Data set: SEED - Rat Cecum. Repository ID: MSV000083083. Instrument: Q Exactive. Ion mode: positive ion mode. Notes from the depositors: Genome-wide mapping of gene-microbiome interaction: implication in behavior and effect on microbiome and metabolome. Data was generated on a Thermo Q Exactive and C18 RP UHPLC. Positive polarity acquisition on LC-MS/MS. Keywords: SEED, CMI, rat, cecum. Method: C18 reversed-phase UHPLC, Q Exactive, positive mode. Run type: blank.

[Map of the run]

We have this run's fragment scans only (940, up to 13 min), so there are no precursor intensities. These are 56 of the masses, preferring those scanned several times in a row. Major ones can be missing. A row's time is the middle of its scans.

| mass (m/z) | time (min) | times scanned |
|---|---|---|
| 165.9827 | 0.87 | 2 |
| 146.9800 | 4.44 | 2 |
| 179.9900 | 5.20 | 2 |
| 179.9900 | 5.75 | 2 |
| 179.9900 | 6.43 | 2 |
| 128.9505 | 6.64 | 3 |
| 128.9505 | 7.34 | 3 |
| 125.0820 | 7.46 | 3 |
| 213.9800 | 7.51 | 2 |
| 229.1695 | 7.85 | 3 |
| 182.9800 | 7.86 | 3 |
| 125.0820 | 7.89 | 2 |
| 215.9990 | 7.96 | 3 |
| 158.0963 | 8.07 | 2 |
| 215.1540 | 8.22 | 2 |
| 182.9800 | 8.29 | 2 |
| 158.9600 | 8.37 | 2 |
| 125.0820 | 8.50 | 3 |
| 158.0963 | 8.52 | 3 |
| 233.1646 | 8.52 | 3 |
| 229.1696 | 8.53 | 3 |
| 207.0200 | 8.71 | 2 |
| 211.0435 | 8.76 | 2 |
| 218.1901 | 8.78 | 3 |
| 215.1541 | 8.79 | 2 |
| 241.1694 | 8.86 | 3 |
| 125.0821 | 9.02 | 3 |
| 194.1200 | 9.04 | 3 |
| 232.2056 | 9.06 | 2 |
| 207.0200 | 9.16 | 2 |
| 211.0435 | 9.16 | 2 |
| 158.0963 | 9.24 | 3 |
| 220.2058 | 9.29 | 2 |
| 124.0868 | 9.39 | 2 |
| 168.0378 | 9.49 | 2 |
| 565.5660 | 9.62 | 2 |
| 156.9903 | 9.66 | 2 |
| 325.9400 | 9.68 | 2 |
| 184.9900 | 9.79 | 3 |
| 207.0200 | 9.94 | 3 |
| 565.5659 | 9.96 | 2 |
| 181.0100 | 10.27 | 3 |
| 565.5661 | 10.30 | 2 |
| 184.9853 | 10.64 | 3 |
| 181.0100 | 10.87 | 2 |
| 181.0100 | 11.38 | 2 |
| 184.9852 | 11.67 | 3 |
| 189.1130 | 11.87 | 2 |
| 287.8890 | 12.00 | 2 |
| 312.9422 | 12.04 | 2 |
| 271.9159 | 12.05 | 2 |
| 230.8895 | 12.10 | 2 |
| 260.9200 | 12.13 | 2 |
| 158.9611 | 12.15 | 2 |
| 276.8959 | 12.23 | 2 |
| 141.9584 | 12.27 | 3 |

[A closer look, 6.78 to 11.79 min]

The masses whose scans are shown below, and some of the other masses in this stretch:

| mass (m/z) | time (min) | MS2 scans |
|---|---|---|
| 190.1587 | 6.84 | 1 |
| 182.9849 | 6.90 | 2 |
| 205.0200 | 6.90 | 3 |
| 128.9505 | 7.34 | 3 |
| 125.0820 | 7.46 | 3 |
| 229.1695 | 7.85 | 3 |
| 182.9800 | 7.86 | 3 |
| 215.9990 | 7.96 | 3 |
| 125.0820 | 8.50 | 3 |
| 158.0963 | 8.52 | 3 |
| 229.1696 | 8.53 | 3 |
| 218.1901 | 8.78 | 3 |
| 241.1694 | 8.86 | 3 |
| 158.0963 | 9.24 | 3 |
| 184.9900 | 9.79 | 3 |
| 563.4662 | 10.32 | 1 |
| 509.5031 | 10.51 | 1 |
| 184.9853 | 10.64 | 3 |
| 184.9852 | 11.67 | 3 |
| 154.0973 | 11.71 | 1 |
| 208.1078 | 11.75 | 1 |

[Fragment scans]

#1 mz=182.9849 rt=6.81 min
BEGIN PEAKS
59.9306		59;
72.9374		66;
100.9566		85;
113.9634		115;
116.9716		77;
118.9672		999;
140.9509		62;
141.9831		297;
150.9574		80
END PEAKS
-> Likely inorganic or metal-containing ion. Confidence 0.80.

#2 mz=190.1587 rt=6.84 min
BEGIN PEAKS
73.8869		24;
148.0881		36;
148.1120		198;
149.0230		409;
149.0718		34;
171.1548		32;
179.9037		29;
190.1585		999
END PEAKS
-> Composition C13H20N+; not identified further. A better scan would help confirm this.

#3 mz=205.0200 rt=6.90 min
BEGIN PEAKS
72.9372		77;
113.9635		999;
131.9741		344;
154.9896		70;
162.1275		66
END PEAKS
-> Likely inorganic or metal-containing ion. Confidence 0.80.

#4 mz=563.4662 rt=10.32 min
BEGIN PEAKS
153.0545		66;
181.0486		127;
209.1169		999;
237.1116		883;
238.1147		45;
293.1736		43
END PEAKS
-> Composition C35H63O5+; not identified further. Confidence 0.98.
Peaks: 293.1736 C17H25O4+; 237.1116 C13H17O4+; 209.1169 C12H17O3+; 181.0486 C9H9O4+; 153.0545 C8H9O3+

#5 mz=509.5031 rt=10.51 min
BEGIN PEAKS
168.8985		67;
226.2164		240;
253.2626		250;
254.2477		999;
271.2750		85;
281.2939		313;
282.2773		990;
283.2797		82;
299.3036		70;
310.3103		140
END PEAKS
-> C32H65N2O2+; most likely C32H64N2O2 as [M+H]+. No structure assigned. Confidence 0.94.
Possible structures for C32H64N2O2 [M+H]+ (probability): N-[2-(tetradecanoylamino)ethyl]hexadecanamide, CCCCCCCCCCCCCCCC(=O)NCCNC(=O)CCCCCCCCCCCCC: 50%; something else: 50%
Peaks: 310.3103 C20H40NO+; 281.2939 C18H37N2+; 271.2750 C16H35N2O+; 254.2477 C16H32NO+; 253.2626 C16H33N2+; 226.2164 C14H28NO+

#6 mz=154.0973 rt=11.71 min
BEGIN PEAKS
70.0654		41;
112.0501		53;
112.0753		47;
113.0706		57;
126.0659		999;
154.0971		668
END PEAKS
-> Composition C7H12N3O+; not identified further. Confidence 1.00.
Peaks: 154.0971 C7H12N3O+ precursor; 126.0659 C5H8N3O+ loss of C2H4; 113.0706 C5H9N2O+ loss of C2H3N; 112.0753 C6H10NO+ loss of CH2N2; 112.0501 C4H6N3O+ loss of C3H6; 70.0654 C4H8N+ loss of C3H4N2O

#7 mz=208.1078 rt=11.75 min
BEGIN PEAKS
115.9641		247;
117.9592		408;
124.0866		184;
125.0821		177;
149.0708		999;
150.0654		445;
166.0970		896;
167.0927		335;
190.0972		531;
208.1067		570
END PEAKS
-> C10H14N3O2+; most likely C10H13N3O2 as [M+H]+. No structure assigned. Confidence 0.82.
Peaks: 208.1067 C10H14N3O2+ precursor; 190.0972 C10H12N3O+ loss of H2O; 166.0970 C8H12N3O+ loss of C2H2O; 150.0654 C7H8N3O+ loss of C3H6O; 149.0708 C8H9N2O+ loss of C2H5NO; 124.0866 C6H10N3+ loss of C4H4O2

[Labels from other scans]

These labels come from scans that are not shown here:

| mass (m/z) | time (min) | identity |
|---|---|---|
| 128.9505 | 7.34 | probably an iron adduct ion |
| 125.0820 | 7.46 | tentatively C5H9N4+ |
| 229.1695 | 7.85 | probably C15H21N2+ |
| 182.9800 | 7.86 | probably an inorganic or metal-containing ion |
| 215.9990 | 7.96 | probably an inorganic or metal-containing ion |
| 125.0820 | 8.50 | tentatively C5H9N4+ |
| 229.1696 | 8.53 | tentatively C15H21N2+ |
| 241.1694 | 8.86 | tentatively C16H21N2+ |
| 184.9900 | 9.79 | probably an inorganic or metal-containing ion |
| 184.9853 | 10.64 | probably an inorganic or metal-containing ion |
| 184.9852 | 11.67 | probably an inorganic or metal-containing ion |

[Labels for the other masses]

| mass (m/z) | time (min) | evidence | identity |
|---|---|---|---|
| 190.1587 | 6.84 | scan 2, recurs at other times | probably C13H20N+ (perhaps background, or a peak's tail) |
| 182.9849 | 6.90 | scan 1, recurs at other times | probably an inorganic or metal-containing ion (perhaps background, or a peak's tail) |
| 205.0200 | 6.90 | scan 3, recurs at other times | probably an inorganic or metal-containing ion (perhaps background, or a peak's tail) |
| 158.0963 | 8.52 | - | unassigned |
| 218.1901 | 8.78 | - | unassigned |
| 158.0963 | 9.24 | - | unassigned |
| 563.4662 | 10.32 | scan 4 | C35H63O5+ |
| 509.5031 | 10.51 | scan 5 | probably C32H64N2O2 [M+H]+ |
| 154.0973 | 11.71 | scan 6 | C7H12N3O+ |
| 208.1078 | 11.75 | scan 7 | probably C10H13N3O2 [M+H]+ |